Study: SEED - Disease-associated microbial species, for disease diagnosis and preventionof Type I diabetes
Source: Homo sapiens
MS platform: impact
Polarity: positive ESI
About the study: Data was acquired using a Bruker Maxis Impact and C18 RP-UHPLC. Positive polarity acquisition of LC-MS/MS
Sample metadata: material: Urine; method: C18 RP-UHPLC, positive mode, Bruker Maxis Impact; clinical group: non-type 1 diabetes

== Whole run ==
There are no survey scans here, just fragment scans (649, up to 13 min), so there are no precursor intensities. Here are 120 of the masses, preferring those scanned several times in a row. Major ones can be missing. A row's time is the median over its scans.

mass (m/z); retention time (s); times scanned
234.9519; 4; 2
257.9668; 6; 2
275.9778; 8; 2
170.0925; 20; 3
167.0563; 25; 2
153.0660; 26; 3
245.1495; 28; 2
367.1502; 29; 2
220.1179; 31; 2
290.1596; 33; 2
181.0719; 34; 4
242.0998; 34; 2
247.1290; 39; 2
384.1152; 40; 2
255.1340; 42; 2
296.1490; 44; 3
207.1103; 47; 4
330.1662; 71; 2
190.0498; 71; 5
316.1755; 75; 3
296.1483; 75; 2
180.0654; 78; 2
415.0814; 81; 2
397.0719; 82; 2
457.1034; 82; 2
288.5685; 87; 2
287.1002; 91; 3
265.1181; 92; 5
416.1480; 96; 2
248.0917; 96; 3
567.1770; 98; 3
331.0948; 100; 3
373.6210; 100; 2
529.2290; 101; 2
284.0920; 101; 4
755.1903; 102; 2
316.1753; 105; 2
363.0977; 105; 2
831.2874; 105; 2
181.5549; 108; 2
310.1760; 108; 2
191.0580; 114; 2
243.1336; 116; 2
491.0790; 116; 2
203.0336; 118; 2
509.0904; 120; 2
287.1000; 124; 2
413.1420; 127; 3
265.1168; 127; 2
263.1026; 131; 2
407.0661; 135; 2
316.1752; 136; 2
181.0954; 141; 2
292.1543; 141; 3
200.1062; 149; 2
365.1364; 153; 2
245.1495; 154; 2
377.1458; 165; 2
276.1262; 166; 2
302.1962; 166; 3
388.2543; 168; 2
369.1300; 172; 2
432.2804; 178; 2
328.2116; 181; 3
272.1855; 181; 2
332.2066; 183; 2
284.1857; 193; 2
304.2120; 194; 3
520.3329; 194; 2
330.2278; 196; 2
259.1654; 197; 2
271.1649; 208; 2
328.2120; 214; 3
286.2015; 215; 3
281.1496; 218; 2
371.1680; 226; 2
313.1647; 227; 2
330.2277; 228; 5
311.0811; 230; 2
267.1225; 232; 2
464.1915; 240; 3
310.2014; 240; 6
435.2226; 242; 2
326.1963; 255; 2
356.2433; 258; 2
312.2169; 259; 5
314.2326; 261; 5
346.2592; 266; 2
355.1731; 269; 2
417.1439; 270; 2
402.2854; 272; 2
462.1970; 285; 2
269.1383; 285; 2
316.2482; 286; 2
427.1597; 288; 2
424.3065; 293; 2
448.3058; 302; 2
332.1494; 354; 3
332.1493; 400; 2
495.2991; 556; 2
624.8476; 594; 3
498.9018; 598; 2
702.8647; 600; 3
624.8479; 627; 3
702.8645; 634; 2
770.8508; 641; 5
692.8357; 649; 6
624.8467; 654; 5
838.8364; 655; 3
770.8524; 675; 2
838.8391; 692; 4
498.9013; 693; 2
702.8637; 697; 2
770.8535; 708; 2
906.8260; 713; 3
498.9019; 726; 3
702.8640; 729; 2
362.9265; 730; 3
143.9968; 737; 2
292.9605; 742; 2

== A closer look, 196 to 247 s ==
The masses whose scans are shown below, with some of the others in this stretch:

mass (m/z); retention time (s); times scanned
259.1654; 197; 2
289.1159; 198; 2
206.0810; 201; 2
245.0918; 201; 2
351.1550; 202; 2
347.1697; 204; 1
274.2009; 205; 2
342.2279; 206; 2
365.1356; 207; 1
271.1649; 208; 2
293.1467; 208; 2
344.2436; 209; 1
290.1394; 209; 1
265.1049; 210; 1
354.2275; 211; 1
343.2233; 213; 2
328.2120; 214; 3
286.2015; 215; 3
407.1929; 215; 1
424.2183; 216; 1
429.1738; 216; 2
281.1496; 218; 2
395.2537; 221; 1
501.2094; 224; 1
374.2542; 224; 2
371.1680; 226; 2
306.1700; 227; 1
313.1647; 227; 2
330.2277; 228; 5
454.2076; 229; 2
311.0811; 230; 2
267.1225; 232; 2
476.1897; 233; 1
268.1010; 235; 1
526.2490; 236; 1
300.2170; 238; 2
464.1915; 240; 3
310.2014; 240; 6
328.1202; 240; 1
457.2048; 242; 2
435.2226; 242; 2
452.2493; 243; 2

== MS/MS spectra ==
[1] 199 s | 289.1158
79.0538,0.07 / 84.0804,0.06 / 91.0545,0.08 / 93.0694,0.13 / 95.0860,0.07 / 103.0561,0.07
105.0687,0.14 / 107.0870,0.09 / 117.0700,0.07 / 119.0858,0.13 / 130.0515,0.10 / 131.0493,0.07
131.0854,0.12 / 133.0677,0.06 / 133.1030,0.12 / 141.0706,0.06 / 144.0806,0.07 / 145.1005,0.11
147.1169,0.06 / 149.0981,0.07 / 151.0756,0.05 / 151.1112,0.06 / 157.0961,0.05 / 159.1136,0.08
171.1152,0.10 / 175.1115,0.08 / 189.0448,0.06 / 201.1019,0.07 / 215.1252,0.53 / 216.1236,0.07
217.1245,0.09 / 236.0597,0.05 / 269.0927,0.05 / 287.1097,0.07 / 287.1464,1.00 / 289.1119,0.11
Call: Tentative composition C13H18N2NaO4+. Some main peaks are unassigned, so the spectrum may be mixed.

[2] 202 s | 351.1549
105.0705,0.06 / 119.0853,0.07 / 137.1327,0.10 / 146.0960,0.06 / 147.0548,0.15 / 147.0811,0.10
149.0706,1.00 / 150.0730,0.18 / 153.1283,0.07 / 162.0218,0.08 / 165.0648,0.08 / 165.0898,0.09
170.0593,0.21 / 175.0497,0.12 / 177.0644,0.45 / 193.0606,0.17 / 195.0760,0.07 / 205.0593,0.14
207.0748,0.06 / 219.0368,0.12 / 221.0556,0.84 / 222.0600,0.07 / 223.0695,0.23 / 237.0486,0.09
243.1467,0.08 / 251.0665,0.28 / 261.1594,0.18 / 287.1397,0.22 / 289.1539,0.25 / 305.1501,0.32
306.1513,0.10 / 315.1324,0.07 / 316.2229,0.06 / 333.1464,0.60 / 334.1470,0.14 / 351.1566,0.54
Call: The ion is C17H23N2O6+.
Peak formulas, by exact mass:
m/z 105.0705 C8H9+
m/z 119.0853 C9H11+
m/z 137.1327 C10H17+
m/z 146.0960 C10H12N+
m/z 147.0548 C8H7N2O+
m/z 147.0811 C10H11O+
m/z 149.0706 C8H9N2O+
m/z 153.1283 C10H17O+
m/z 170.0593 C11H8NO+
m/z 175.0497 C9H7N2O2+
m/z 193.0606 C9H9N2O3+
m/z 195.0760 C9H11N2O3+
m/z 221.0556 C10H9N2O4+
m/z 251.0665 C11H11N2O5+
m/z 261.1594 C15H21N2O2+ (C2H2O4 lost)
m/z 287.1397 C16H19N2O3+ (CH2O2 + H2O lost)
m/z 289.1539 C16H21N2O3+ (CH2O3 lost)
m/z 305.1501 C16H21N2O4+ (CH2O2 lost)
m/z 333.1464 C17H21N2O5+ (H2O lost)
m/z 351.1566 precursor

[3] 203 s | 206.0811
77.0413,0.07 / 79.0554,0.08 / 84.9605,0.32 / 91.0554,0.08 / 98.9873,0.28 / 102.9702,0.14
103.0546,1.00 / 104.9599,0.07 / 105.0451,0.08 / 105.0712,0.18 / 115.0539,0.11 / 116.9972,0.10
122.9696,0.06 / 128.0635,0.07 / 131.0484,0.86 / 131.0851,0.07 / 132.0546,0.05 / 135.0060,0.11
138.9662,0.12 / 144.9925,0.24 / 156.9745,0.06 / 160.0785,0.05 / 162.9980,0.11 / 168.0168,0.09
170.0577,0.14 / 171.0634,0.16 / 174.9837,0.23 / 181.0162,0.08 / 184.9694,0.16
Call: The ion is C11H12NO3+.

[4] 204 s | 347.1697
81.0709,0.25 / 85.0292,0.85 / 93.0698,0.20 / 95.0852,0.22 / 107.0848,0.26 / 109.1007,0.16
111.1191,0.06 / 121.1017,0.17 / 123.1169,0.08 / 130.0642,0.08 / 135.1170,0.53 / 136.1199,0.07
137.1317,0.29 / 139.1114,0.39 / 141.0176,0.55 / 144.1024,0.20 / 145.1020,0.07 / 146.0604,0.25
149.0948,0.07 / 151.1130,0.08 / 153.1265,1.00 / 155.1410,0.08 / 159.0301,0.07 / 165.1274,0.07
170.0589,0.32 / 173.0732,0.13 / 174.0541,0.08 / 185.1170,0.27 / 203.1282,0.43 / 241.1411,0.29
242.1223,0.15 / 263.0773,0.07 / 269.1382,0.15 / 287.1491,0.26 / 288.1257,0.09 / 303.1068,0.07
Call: The ion is C16H27O8+.
Peak formulas, by exact mass:
m/z 81.0709 C6H9+
m/z 85.0292 C4H5O2+
m/z 93.0698 C7H9+
m/z 95.0852 C7H11+
m/z 107.0848 C8H11+
m/z 109.1007 C8H13+
m/z 121.1017 C9H13+
m/z 123.1169 C9H15+
m/z 135.1170 C10H15+
m/z 137.1317 C10H17+
m/z 139.1114 C9H15O+
m/z 141.0176 C6H5O4+
m/z 145.1020 C11H13+
m/z 153.1265 C10H17O+
m/z 165.1274 C11H17O+
m/z 185.1170 C10H17O3+
m/z 203.1282 C10H19O4+
m/z 263.0773 C10H15O8+ (C6H12 lost)
m/z 269.1382 C14H21O5+ (C2H6O3 lost)
m/z 287.1491 C14H23O6+ (C2H4O2 lost)
m/z 303.1068 C13H19O8+ (C3H8 lost)

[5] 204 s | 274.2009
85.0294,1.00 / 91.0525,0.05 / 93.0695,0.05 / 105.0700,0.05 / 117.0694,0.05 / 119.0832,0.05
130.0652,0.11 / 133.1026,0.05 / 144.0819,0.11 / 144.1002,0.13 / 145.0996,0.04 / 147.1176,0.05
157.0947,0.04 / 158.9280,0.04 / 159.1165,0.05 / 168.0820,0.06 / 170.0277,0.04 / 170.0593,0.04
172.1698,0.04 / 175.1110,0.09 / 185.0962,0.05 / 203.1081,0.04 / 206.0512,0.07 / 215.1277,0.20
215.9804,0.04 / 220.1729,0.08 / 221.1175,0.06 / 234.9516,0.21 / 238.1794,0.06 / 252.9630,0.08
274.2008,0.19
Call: Tentative composition C14H28NO4+.
Peak formulas, by exact mass:
m/z 85.0294 C4H5O2+
m/z 93.0695 C7H9+
m/z 105.0700 C8H9+
m/z 117.0694 C9H9+
m/z 130.0652 C9H8N+
m/z 144.0819 C10H10N+
m/z 147.1176 C11H15+
m/z 159.1165 C12H15+
m/z 172.1698 C10H22NO+
m/z 175.1110 C12H15O+
m/z 215.1277 C11H19O4+ (C3H9N lost)
m/z 238.1794 C14H24NO2+ (2 H2O lost)
m/z 274.2008 precursor

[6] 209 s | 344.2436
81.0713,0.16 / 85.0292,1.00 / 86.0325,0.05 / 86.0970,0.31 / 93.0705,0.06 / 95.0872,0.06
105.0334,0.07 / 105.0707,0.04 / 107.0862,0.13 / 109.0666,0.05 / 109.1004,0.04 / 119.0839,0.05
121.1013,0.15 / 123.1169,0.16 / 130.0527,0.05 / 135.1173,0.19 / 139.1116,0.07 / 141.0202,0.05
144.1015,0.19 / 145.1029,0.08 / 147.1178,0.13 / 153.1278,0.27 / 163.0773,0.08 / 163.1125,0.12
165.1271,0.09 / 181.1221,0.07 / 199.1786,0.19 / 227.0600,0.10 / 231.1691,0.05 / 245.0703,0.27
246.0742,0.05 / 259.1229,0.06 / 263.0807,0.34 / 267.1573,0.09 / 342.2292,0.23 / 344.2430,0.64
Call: Level 3: CAR 11:1;O | C18H33NO5 | [M+H]+.
Peak formulas, by exact mass:
m/z 85.0292 C4H5O2+
m/z 86.0970 C5H12N+
m/z 93.0705 C7H9+
m/z 105.0334 C7H5O+
m/z 105.0707 C8H9+
m/z 107.0862 C8H11+
m/z 109.1004 C8H13+
m/z 121.1013 C9H13+
m/z 123.1169 C9H15+
m/z 135.1173 C10H15+
m/z 139.1116 C9H15O+
m/z 144.1015 C7H14NO2+
m/z 147.1178 C11H15+
m/z 153.1278 C10H17O+
m/z 163.1125 C11H15O+
m/z 165.1271 C11H17O+
m/z 181.1221 C11H17O2+
m/z 344.2430 precursor

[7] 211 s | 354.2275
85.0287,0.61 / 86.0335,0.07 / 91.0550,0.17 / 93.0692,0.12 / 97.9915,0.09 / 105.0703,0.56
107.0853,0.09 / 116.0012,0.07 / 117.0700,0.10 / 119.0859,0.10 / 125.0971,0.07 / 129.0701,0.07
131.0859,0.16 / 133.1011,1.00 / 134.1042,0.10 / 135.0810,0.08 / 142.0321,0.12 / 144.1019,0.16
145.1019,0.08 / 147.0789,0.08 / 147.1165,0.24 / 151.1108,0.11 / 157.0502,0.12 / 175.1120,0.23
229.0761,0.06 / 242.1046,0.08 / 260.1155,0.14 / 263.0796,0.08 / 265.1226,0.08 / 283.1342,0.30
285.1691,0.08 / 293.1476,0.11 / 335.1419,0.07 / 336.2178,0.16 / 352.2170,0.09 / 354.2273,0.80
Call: Fragments are those of a acylcarnitine. Mass fits CAR 12:3;O, C19H31NO5, as [M+H]+.
Peak formulas, by exact mass:
m/z 85.0287 C4H5O2+
m/z 91.0550 C7H7+
m/z 93.0692 C7H9+
m/z 105.0703 C8H9+
m/z 107.0853 C8H11+
m/z 117.0700 C9H9+
m/z 119.0859 C9H11+
m/z 125.0971 C8H13O+
m/z 129.0701 C10H9+
m/z 131.0859 C10H11+
m/z 133.1011 C10H13+
m/z 135.0810 C9H11O+
m/z 144.1019 C7H14NO2+
m/z 145.1019 C11H13+
m/z 147.1165 C11H15+
m/z 157.0502 C7H9O4+
m/z 175.1120 C12H15O+
m/z 285.1691 C15H25O5+ (C4H7N lost)
m/z 336.2178 C19H30NO4+ (H2O lost)
m/z 354.2273 precursor

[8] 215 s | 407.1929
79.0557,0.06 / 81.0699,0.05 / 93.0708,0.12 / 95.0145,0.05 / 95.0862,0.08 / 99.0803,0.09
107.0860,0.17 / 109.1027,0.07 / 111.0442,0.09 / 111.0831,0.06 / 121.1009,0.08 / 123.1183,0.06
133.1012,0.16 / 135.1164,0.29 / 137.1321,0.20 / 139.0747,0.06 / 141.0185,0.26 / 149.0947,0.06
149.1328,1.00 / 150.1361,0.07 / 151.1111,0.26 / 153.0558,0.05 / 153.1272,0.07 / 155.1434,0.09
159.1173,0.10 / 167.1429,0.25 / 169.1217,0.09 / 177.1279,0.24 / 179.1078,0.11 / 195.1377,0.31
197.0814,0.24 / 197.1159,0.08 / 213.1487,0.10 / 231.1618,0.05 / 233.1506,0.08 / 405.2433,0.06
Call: C18H31O10+; most likely C18H30O10 as [M+H]+. No structure assigned.
Peak formulas, by exact mass:
m/z 81.0699 C6H9+
m/z 93.0708 C7H9+
m/z 95.0862 C7H11+
m/z 99.0803 C6H11O+
m/z 107.0860 C8H11+
m/z 111.0442 C6H7O2+
m/z 121.1009 C9H13+
m/z 133.1012 C10H13+
m/z 135.1164 C10H15+
m/z 137.1321 C10H17+
m/z 139.0747 C8H11O2+
m/z 141.0185 C6H5O4+
m/z 149.1328 C11H17+
m/z 151.1111 C10H15O+
m/z 153.1272 C10H17O+
m/z 155.1434 C10H19O+
m/z 159.1173 C12H15+
m/z 167.1429 C11H19O+
m/z 169.1217 C10H17O2+
m/z 177.1279 C12H17O+
m/z 179.1078 C11H15O2+
m/z 195.1377 C12H19O2+
m/z 197.0814 C10H13O4+
m/z 213.1487 C12H21O3+

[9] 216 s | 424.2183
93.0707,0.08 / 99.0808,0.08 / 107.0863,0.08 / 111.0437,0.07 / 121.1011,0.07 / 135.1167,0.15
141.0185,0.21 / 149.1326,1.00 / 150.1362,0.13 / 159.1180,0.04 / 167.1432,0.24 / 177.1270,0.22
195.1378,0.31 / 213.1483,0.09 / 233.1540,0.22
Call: Appears at about the same time as scan 8, and the two masses fit one molecule, C18H30O10, as [M+H]+ there and [M+NH4]+ here. The ion is then C18H34NO10+.
Peak formulas, by exact mass:
m/z 93.0707 C7H9+
m/z 99.0808 C6H11O+
m/z 107.0863 C8H11+
m/z 111.0437 C6H7O2+
m/z 121.1011 C9H13+
m/z 135.1167 C10H15+
m/z 141.0185 C6H5O4+
m/z 149.1326 C11H17+
m/z 159.1180 C12H15+
m/z 167.1432 C11H19O+
m/z 177.1270 C12H17O+
m/z 195.1378 C12H19O2+
m/z 213.1483 C12H21O3+
m/z 233.1540 C15H21O2+

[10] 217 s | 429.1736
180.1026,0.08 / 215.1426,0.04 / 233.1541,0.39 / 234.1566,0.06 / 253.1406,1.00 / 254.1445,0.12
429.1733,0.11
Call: Comes out with scan 8, and together they fit one molecule, C18H30O10, as [M+H]+ there and [M+Na]+ here. So this ion is probably C18H30NaO10+.
Peak formulas, by exact mass:
m/z 215.1426 C15H19O+
m/z 233.1541 C15H21O2+
m/z 253.1406 C12H22NaO4+
m/z 429.1733 precursor

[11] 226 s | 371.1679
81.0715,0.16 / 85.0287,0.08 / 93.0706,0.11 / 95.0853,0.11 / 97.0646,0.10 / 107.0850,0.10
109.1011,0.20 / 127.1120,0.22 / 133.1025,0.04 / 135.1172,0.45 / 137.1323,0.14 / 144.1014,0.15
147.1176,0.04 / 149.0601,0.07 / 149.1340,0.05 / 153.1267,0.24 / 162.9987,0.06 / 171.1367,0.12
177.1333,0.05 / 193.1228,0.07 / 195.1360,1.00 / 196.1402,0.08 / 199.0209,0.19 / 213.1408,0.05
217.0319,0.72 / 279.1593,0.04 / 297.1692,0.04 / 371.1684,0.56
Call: C16H28NaO8+; most likely C16H28O8 as [M+Na]+. No structure assigned.
Peak formulas, by exact mass:
m/z 85.0287 C4H5O2+
m/z 93.0706 C7H9+
m/z 95.0853 C7H11+
m/z 97.0646 C6H9O+
m/z 107.0850 C8H11+
m/z 109.1011 C8H13+
m/z 127.1120 C8H15O+
m/z 135.1172 C10H15+
m/z 137.1323 C10H17+
m/z 147.1176 C11H15+
m/z 149.0601 C9H9O2+
m/z 153.1267 C10H17O+
m/z 193.1228 C12H17O2+
m/z 195.1360 C10H20NaO2+
m/z 199.0209 C6H8NaO6+
m/z 217.0319 C6H10NaO7+
m/z 279.1593 C16H23O4+
m/z 297.1692 C16H25O5+
m/z 371.1684 precursor

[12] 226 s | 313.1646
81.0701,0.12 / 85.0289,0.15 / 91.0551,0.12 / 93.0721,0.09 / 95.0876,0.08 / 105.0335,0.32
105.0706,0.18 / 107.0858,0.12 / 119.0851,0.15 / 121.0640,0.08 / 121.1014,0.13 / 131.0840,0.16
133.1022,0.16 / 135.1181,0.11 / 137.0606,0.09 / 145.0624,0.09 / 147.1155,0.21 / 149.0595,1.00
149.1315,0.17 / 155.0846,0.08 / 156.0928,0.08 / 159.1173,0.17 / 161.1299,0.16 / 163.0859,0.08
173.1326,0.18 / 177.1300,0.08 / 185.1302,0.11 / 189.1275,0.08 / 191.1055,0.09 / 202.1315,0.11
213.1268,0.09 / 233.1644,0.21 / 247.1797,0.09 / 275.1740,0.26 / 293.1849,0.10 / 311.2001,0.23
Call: The ion is C16H25O6+.
Peak formulas, by exact mass:
m/z 81.0701 C6H9+
m/z 85.0289 C4H5O2+
m/z 91.0551 C7H7+
m/z 105.0335 C7H5O+
m/z 105.0706 C8H9+
m/z 107.0858 C8H11+
m/z 119.0851 C9H11+
m/z 121.0640 C8H9O+
m/z 121.1014 C9H13+
m/z 133.1022 C10H13+
m/z 137.0606 C8H9O2+
m/z 149.0595 C9H9O2+
m/z 159.1173 C12H15+
m/z 173.1326 C13H17+
m/z 189.1275 C13H17O+
m/z 213.1268 C15H17O+

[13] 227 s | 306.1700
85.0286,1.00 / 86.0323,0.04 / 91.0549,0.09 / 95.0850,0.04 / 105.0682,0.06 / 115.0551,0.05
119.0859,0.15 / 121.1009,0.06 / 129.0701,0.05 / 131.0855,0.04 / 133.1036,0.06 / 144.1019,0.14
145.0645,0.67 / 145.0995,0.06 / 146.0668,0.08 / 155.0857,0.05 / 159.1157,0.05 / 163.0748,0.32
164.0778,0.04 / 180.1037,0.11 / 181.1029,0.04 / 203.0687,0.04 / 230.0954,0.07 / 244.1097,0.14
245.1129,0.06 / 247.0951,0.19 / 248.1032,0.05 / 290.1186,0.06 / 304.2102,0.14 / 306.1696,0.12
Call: The ion is C17H24NO4+.
Peak formulas, by exact mass:
m/z 85.0286 C4H5O2+
m/z 91.0549 C7H7+
m/z 95.0850 C7H11+
m/z 115.0551 C9H7+
m/z 119.0859 C9H11+
m/z 121.1009 C9H13+
m/z 129.0701 C10H9+
m/z 131.0855 C10H11+
m/z 144.1019 C7H14NO2+
m/z 145.0645 C10H9O+
m/z 155.0857 C12H11+
m/z 163.0748 C10H11O2+
m/z 244.1097 C15H16O3+•
m/z 306.1696 precursor

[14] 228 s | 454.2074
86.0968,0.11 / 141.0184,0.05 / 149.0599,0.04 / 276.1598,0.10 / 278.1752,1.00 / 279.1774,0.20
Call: C22H32NO9+; most likely C22H31NO9 as [M+H]+. No structure assigned. Likely class: Organooxygen compounds.
Peak formulas, by exact mass:
m/z 86.0968 C5H12N+
m/z 141.0184 C6H5O4+
m/z 149.0599 C9H9O2+
m/z 276.1598 C16H22NO3+
m/z 278.1752 C16H24NO3+
Ranked candidates for C22H31NO9 [M+H]+:
O=C(O)C1OC(Oc2cc(CCCCC(=O)N3CCCCC3)ccc2O)C(O)C(O)C1O (in silico): 0.12
O=C(O)C1OC(Oc2ccc(CCCCC(=O)N3CCCCC3)cc2O)C(O)C(O)C1O (in silico): 0.10
none of these: 0.78

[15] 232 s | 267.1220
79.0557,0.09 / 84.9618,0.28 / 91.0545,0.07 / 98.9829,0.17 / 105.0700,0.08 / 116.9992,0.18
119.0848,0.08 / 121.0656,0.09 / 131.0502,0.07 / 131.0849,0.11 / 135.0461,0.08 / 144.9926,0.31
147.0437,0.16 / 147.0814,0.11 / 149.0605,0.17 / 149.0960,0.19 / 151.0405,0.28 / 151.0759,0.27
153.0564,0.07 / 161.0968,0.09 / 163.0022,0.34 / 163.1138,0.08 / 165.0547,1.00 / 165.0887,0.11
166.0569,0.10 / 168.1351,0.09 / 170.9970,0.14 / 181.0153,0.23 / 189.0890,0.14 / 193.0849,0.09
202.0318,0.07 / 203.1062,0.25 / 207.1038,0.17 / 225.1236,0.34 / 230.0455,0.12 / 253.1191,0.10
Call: The ion is C14H19O5+. A better scan would help confirm this. Some main peaks are unassigned, so the spectrum may be mixed.

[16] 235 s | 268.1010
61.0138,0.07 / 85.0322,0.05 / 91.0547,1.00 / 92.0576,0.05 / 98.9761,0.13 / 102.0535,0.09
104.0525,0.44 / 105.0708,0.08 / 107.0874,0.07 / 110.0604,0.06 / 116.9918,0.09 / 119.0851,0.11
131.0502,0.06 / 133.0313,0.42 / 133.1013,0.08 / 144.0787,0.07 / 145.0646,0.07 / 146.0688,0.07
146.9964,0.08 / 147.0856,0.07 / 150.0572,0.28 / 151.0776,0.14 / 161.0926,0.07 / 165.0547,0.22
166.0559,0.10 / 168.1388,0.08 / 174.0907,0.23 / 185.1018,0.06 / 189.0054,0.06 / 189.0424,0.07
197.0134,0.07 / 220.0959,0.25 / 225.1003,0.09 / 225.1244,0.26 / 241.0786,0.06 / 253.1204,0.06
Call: Tentatively N-phenylacetyl-methionine, CSCCC(NC(=O)Cc1ccccc1)C(=O)O or a related isomer (C13H17NO3S, [M+H]+). Likely class: Carboxylic acids and derivatives.
Peak formulas, by exact mass:
m/z 91.0547 C7H7+
m/z 104.0525 C4H10NS+
m/z 105.0708 C8H9+
m/z 110.0604 C6H8NO+
m/z 119.0851 C9H11+
m/z 131.0502 C9H7O+
m/z 133.0313 C5H9O2S+
m/z 133.1013 C10H13+
m/z 145.0646 C10H9O+
m/z 165.0547 C9H9O3+
m/z 168.1388 C10H18NO+ (C3O2S lost)
m/z 174.0907 C11H12NO+ (C2H6O2S lost)
m/z 220.0959 C12H14NO3+ (CH4S lost)
Ranked candidates for C13H17NO3S [M+H]+:
N-phenylacetyl-methionine, CSCCC(NC(=O)Cc1ccccc1)C(=O)O: 0.23
none of these: 0.77

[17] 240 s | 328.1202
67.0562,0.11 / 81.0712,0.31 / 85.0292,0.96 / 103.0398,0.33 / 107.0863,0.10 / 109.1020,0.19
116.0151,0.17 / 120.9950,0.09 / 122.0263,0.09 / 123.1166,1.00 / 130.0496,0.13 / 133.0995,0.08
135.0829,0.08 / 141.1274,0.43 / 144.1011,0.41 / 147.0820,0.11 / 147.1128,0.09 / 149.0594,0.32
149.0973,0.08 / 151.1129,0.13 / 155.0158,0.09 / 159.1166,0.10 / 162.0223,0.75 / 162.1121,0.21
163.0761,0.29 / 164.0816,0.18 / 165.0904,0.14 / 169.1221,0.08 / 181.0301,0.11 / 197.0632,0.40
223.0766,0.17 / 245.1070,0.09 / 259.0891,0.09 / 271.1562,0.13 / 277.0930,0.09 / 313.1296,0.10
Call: Small ions: 159.1166 C12H15+, 141.1274 C9H17O+, 130.0496 C5H8NO3+, 123.1166 C9H15+, 109.1020 C8H13+, 107.0863 C8H11+, 103.0398 C4H7O3+, 85.0292 C4H5O2+. No confident formula. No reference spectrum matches.

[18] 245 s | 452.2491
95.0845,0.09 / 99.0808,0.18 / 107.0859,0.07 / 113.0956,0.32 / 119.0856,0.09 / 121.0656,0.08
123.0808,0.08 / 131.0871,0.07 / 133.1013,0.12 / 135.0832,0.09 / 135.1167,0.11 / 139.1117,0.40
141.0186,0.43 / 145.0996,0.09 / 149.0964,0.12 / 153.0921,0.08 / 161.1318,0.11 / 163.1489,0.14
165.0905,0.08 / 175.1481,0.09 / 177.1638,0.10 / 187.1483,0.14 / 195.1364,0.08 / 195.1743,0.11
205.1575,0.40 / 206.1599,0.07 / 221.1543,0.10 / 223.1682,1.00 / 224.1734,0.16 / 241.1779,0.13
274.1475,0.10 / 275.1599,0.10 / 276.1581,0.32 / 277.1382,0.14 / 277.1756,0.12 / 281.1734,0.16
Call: C20H38NO10+; most likely C20H34O10 as [M+NH4]+. No structure assigned.
Peak formulas, by exact mass:
m/z 99.0808 C6H11O+
m/z 107.0859 C8H11+
m/z 113.0956 C7H13O+
m/z 119.0856 C9H11+
m/z 121.0656 C8H9O+
m/z 123.0808 C8H11O+
m/z 133.1013 C10H13+
m/z 135.1167 C10H15+
m/z 139.1117 C9H15O+
m/z 141.0186 C6H5O4+
m/z 149.0964 C10H13O+
m/z 161.1318 C12H17+
m/z 163.1489 C12H19+
m/z 165.0905 C10H13O2+
m/z 175.1481 C13H19+
m/z 177.1638 C13H21+
m/z 187.1483 C14H19+
m/z 195.1743 C13H23O+
m/z 221.1543 C14H21O2+

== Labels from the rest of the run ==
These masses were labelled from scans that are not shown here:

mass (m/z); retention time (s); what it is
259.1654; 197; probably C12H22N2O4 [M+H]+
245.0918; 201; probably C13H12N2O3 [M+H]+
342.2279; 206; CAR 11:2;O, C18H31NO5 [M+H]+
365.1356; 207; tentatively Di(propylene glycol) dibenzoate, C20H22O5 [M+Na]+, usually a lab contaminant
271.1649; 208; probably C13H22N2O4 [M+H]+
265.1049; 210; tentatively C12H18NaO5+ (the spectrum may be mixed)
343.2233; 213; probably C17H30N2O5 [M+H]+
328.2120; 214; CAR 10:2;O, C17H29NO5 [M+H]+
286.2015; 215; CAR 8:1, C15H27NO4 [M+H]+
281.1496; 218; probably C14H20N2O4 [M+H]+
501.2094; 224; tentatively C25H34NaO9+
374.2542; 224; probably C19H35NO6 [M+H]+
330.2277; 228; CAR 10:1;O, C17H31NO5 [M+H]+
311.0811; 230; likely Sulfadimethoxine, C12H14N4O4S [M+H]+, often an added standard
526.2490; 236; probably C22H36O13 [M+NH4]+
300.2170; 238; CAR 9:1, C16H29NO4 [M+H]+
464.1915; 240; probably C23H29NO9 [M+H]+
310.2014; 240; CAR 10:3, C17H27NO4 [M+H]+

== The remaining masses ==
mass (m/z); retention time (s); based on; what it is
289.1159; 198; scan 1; tentatively C13H18N2NaO4+ (the spectrum may be mixed)
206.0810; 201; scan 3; probably C11H12NO3+
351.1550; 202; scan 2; C17H23N2O6+
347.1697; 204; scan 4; C16H27O8+
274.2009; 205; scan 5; tentatively C14H28NO4+
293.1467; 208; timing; probably [M+Na]+ of the molecule that gives 271.1649 (C13H22N2O4)
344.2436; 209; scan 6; CAR 11:1;O, C18H33NO5 [M+H]+
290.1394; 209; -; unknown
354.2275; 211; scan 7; CAR 12:3;O, C19H31NO5 [M+H]+
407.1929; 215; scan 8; probably C18H30O10 [M+H]+
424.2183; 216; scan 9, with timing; probably [M+NH4]+ of the molecule that gives 407.1929 (C18H30O10)
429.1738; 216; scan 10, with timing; probably [M+Na]+ of the molecule that gives 407.1929 (C18H30O10)
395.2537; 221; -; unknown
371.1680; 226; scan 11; probably C16H28O8 [M+Na]+
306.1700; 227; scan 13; C17H24NO4+
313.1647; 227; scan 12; C16H25O6+
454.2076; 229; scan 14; probably C22H31NO9 [M+H]+
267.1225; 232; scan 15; probably C14H19O5+ (the spectrum may be mixed)
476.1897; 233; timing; probably [M+Na]+ of the molecule that gives 454.2076 (C22H31NO9)
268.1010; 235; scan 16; tentatively N-phenylacetyl-methionine or an isomer, C13H17NO3S [M+H]+
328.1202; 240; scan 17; unknown
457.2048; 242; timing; probably [M+Na]+ of the molecule that gives 452.2493 (C20H34O10)
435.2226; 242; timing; probably [M+H]+ of the molecule that gives 452.2493 (C20H34O10)
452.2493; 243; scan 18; probably C20H34O10 [M+NH4]+

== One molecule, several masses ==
- At 208 s, 2 masses probably come from one molecule, C13H22N2O4: 271.1649 [M+H]+ and 293.1467 [M+Na]+.
- At 215 s, 3 masses probably come from one molecule, C18H30O10: 407.1929 [M+H]+, 429.1738 [M+Na]+ and 424.2183 [M+NH4]+.
- At 229 s, 2 masses probably come from one molecule, C22H31NO9: 454.2076 [M+H]+ and 476.1897 [M+Na]+.
- At 243 s, 3 masses probably come from one molecule, C20H34O10: 452.2493 [M+NH4]+, 435.2226 [M+H]+ and 457.2048 [M+Na]+.